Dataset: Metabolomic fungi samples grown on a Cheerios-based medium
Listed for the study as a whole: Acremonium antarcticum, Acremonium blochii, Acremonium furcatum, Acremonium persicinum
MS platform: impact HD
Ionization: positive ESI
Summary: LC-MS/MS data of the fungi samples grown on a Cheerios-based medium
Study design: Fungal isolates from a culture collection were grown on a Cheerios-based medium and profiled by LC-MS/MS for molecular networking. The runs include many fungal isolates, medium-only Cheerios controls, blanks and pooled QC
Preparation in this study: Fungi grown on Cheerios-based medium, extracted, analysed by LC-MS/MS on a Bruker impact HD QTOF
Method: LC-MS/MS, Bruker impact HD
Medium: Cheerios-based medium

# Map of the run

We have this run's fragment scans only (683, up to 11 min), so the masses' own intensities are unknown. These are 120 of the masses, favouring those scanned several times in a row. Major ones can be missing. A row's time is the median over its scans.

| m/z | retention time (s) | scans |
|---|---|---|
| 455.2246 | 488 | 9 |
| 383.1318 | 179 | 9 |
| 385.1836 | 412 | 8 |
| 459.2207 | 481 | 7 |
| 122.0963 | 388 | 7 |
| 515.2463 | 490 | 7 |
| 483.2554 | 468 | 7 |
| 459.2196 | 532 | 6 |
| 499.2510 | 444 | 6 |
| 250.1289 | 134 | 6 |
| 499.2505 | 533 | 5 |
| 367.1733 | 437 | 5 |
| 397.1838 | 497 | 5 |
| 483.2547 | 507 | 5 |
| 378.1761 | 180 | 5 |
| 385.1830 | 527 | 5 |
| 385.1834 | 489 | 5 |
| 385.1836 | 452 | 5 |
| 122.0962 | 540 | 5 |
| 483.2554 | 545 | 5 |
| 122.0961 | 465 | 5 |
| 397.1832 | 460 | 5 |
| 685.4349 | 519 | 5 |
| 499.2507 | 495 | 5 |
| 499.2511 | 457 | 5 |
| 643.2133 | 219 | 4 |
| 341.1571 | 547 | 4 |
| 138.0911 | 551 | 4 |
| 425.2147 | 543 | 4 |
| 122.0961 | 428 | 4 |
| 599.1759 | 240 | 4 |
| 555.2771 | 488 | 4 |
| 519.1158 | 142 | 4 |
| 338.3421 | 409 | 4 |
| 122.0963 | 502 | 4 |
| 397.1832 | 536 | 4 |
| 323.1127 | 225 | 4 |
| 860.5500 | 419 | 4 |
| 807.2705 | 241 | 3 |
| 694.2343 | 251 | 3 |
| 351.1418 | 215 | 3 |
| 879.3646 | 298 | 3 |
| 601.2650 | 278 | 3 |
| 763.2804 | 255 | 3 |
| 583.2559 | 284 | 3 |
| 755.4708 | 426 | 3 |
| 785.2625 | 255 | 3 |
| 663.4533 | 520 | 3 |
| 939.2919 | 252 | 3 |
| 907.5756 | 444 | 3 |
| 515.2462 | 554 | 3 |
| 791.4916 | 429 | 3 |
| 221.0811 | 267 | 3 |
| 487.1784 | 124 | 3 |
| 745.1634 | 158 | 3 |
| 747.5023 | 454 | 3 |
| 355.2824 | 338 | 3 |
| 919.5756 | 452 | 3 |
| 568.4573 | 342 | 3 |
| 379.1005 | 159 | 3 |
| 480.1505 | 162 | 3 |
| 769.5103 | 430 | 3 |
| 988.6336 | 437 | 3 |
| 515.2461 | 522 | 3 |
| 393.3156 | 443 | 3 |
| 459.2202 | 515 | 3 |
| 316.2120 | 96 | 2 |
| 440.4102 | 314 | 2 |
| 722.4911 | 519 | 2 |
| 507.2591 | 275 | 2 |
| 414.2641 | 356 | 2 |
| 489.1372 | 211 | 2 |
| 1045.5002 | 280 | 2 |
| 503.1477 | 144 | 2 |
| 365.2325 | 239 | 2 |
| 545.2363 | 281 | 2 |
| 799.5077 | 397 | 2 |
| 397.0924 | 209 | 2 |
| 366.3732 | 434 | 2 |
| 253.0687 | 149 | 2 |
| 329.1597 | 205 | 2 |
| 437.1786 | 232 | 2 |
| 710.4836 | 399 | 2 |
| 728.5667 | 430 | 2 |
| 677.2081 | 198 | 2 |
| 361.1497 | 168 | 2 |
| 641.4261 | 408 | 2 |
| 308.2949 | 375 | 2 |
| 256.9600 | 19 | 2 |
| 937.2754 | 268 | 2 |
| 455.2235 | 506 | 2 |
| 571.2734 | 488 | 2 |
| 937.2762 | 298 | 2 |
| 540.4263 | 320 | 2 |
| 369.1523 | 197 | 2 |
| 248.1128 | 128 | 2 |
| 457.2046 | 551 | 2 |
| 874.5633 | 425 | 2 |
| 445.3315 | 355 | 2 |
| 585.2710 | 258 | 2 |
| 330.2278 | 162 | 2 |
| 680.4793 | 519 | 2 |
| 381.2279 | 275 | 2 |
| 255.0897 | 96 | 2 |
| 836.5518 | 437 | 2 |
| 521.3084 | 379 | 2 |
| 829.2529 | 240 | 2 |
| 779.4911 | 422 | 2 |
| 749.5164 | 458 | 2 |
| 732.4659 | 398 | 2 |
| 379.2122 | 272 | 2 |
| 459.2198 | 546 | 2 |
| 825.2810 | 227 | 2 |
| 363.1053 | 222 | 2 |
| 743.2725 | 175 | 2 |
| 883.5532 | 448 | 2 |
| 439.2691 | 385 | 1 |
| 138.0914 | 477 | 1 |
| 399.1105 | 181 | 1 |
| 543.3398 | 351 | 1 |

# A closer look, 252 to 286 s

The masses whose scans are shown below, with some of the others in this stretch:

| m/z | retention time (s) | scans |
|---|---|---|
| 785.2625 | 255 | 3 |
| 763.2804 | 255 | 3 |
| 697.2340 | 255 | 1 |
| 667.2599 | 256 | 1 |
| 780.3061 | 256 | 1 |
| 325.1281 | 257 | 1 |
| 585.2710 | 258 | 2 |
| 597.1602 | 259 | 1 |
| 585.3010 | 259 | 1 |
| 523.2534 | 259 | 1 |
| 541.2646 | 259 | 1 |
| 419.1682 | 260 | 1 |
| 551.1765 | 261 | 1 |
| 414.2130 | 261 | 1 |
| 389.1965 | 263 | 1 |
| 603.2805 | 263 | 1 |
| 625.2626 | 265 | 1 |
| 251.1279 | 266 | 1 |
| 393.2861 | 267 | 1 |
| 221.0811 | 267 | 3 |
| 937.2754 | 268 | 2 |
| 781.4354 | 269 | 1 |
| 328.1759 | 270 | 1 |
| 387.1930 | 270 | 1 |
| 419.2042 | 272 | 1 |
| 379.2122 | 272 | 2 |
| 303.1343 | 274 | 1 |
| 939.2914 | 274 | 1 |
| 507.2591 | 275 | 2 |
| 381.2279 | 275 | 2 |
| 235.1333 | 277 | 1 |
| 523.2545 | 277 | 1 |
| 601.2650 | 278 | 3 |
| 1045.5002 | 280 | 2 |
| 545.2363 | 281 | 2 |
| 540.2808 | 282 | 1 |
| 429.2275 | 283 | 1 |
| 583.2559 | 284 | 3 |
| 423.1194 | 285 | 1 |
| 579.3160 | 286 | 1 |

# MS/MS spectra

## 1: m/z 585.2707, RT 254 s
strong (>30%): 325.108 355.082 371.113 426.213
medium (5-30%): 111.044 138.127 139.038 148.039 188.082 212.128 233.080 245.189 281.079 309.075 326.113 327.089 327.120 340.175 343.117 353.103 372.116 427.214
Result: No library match. Formula: undetermined.

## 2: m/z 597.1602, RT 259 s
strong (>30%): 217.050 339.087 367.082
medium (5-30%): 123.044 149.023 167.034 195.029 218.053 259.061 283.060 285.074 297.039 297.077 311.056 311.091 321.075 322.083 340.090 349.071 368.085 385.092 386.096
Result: Fragment formulas: 367.082 C20H15O7+, 217.050 C12H9O4+. Ion formula probably C30H29O13+.

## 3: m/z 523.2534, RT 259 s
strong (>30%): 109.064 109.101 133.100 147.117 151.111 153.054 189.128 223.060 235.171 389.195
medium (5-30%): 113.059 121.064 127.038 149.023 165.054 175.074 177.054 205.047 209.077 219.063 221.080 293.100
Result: Peaks explained: 389.195 C22H29O6+, 235.171 C15H23O2+, 223.060 C11H11O5+, 153.054 C8H9O3+, 147.117 C11H15+, 109.101 C8H13+. Ion formula probably C27H39O10+.

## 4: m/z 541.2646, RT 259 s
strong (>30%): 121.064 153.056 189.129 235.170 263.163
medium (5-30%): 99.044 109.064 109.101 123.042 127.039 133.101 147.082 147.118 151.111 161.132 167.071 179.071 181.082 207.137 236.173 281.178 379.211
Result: Assigned product ions: 235.170 C15H23O2+, 121.064 C8H9O+. Ion formula probably C27H41O11+.

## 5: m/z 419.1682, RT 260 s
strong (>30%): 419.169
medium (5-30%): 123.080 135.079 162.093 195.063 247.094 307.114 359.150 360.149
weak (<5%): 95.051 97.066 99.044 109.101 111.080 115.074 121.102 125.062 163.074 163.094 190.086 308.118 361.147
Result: Fragments: 359.150 C20H23O6+, 247.094 C12H16NaO4+, 195.063 C8H12NaO4+, 135.079 C9H11O+, 99.044 C5H7O2+, 97.066 C6H9O+. Ion formula probably C20H28NaO8+.

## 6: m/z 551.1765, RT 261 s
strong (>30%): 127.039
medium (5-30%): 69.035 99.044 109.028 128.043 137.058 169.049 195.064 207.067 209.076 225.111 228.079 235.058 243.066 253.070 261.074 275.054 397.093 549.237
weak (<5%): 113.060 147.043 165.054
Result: Assigned product ions: 275.054 C14H11O6+, 127.039 C6H7O3+, 109.028 C6H5O2+, 99.044 C5H7O2+. Ion formula probably C26H31O13+.

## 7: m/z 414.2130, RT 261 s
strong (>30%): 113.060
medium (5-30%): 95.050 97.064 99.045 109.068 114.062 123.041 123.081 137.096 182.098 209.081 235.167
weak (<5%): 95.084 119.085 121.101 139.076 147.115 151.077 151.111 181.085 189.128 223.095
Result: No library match. Formula: undetermined. Low-mass fragments fit 99.045 C5H7O2+, 95.050 C6H7O+.

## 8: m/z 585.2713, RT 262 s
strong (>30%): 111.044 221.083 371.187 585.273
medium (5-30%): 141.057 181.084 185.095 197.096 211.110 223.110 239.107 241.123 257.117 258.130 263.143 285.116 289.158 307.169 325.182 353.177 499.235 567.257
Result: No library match. Ranked ion formulas (unconfirmed): C33H37N4O6+, score 0.12. Losses from the precursor: H2O to 567.257.

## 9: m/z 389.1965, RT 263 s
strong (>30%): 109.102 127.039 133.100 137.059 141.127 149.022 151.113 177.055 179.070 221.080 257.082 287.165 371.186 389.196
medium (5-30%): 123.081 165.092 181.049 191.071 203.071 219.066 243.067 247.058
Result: Assigned ions: 221.080 C12H13O4+, 179.070 C10H11O3+, 137.059 C8H9O2+. Ion formula C22H29O6+; adduct and structure open.

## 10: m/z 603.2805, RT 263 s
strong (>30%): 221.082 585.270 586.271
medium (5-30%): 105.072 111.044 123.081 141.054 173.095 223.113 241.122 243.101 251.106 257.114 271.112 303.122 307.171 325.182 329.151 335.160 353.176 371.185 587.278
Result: Fragment formulas: 585.270 C32H41O10+, 221.082 C12H13O4+. Ion formula probably C32H43O11+.

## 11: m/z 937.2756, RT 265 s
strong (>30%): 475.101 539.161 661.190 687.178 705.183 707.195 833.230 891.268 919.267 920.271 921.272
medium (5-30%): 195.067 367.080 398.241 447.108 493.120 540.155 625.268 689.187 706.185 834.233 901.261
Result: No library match. Formula: undetermined. Losses from the precursor: H2O to 919.267, CH2O2 to 891.268.

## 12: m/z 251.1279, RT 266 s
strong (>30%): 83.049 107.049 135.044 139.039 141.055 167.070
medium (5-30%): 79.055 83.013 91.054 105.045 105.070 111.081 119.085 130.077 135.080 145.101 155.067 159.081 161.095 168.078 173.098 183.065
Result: Fragment formulas: 167.070 C9H11O3+, 139.039 C7H7O3+, 135.044 C8H7O2+, 83.049 C5H7O+. Likely formula C14H18O4 ([M+H]+, ion C14H19O4+).
Ranked candidates:
CC=C(C)C1OC1(C)c1cc(OC)c(C)c(=O)o1 as [M+H]+ (in silico), p=8%
COc1cc(C(C)(O)C=C(C)C(C)O)oc(=O)c1C as [M+H-H2O]+, p=4%
not listed, p=88%

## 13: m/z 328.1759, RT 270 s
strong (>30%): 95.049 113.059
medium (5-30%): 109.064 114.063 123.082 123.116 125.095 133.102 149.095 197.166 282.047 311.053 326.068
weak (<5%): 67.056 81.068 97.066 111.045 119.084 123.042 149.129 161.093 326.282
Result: Peaks explained: 133.102 C10H13+, 125.095 C8H13O+, 113.059 C6H9O2+, 95.049 C6H7O+. Ion formula probably C16H26NO6+.
Ranked candidates for C16H22O6 [M+NH4]+:
14-deoxymacrosphelide C, CC1CC=CC(=O)OC(C)CC(=O)OC(C)CC=CC(=O)O1, p=14%
not listed, p=86%

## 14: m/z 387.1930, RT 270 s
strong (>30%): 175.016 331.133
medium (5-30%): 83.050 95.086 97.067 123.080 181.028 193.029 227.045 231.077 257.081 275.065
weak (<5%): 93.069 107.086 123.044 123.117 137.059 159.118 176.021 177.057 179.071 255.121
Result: Assigned ions: 275.065 C11H16O6P+, 175.016 C6H8O4P+. Ion formula probably C19H32O6P+.
Ranked candidates for C19H31O6P [M+H]+:
CC(C)(C)c1ccc(OP2(=O)OCC(CO)(CO)CO2)c(C(C)(C)C)c1 (in silico), p=18%
not listed, p=82%

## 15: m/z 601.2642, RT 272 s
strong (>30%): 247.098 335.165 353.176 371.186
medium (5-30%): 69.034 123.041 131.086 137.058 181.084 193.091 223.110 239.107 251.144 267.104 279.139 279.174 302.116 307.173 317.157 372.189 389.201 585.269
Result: Fragment formulas: 371.186 C22H27O5+, 353.176 C22H25O4+, 335.165 C22H23O3+. Ion formula probably C32H41O11+.

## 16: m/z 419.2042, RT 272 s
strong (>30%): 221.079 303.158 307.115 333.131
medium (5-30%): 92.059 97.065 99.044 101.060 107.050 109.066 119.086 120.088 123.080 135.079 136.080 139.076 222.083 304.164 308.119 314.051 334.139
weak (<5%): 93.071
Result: Ion formula probably C23H31O7+. A better scan would help confirm this.
Ranked candidates for C23H30O7 [M+H]+:
Sequoiamonascin B, CCCCCCCC(O)C1C(=O)OC2(C)C(=O)C3=C(CC12)CC1(C=CC(=O)O1)OC3, p=8%
Sequoiamonascin C, CCCCCCCC(O)C1C(=O)OC2(C)C(=O)C3=C(C=C(C=CC(=O)O)OC3)CC12, p=5%
not listed, p=87%

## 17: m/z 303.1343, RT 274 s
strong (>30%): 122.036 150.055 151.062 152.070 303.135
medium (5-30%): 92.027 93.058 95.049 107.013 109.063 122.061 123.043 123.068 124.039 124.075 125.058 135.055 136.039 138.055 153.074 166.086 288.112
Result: Assigned product ions: 152.070 C8H10NO2+, 150.055 C8H8NO2+. Ion formula C16H19N2O4+; adduct and structure open.

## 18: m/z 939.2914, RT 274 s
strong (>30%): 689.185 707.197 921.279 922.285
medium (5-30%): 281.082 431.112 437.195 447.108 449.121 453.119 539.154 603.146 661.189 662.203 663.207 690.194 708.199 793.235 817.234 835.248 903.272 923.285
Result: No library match. Formula: undetermined. Losses from the precursor: H2O to 921.279, 2 H2O to 903.272, C6H10O4 to 793.235.

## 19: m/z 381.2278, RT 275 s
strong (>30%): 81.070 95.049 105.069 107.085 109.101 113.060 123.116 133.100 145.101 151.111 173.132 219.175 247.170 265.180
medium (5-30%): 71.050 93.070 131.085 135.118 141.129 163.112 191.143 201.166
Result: Peaks explained: 133.100 C10H13+, 113.060 C6H9O2+, 109.101 C8H13+, 107.085 C8H11+. Ion formula C21H33O6+; adduct and structure open.

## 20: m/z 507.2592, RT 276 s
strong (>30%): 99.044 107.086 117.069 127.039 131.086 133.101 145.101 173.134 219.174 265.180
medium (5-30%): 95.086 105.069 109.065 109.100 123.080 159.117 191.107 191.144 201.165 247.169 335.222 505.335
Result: Fragment formulas: 145.101 C11H13+, 127.039 C6H7O3+, 117.069 C9H9+, 99.044 C5H7O2+. Ion formula probably C27H39O9+.

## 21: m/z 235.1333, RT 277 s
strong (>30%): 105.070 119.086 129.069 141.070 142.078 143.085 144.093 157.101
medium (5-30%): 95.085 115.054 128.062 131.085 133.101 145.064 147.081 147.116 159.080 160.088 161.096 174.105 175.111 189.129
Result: Assigned product ions: 157.101 C12H13+, 143.085 C11H11+, 141.070 C11H9+, 129.069 C10H9+, 119.086 C9H11+, 105.070 C8H9+. Level 3: related to the [M+H-H2O]+ ion of Aerugidiol, CC1=CC(=O)C(=C(C)C)CC2C(C)(O)CCC12O, with +O -CH2 (+1.9793 Da). (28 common, 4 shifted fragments) That gives C14H19O3+. The link is tentative.

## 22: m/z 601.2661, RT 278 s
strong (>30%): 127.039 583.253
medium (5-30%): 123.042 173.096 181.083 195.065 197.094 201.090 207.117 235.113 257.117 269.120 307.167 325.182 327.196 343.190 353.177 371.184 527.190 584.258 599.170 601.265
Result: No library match. Ranked ion formulas (unconfirmed): C33H37N4O7+, score 0.17; C27H46NaO11S+, score 0.11. Losses from the precursor: H2O to 583.253.

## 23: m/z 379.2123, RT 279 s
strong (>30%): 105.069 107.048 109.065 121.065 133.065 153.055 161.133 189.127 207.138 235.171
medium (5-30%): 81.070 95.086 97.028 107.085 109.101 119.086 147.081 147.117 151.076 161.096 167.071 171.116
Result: Assigned ions: 189.127 C13H17O+, 153.055 C8H9O3+, 133.065 C9H9O+, 121.065 C8H9O+. Likely formula C21H30O6 ([M+H]+, ion C21H31O6+).

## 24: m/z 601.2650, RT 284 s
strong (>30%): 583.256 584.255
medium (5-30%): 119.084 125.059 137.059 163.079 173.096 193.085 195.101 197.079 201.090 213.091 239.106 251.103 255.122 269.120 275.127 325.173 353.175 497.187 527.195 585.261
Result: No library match. Ranked ion formulas (unconfirmed): C31H36F3N4O5+, score 0.30. Losses from the precursor: H2O to 583.256.

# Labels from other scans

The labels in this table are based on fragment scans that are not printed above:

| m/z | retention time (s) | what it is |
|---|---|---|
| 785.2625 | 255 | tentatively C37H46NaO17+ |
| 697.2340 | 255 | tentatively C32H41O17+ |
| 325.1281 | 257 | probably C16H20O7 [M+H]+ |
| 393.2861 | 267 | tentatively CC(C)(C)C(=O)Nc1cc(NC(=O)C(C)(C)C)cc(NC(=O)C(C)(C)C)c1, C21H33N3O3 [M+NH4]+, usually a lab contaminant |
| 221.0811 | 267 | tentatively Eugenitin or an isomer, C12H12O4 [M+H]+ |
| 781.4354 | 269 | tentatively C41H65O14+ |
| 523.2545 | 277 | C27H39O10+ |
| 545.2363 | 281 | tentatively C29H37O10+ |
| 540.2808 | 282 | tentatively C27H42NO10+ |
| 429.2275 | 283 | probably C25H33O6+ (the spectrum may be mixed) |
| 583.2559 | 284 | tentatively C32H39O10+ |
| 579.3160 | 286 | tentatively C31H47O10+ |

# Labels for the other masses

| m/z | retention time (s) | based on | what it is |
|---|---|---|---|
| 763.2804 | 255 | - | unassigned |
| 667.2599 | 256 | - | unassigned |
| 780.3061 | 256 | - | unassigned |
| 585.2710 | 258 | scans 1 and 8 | unassigned |
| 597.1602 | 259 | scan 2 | tentatively C30H29O13+ |
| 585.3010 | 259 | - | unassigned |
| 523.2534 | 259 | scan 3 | tentatively C27H39O10+ |
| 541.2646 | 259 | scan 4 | tentatively C27H41O11+ |
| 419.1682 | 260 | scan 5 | tentatively C20H28NaO8+ |
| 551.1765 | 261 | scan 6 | tentatively C26H31O13+ |
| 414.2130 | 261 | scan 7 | unassigned |
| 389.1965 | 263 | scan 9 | C22H29O6+ |
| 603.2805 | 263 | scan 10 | tentatively C32H43O11+ |
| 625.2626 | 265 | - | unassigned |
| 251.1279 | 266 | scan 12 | probably C14H18O4 [M+H]+ |
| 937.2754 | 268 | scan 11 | unassigned |
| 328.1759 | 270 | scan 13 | tentatively C16H26NO6+ |
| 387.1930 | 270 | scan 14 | tentatively C19H32O6P+ |
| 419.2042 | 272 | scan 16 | tentatively C23H31O7+ |
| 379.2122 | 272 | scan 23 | probably C21H30O6 [M+H]+ |
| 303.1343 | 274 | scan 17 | C16H19N2O4+ |
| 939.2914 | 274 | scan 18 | unassigned |
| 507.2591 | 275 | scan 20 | tentatively C27H39O9+ |
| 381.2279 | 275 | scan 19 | C21H33O6+ |
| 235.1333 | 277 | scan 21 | C14H19O3+ |
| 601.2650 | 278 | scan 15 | tentatively C32H41O11+ |
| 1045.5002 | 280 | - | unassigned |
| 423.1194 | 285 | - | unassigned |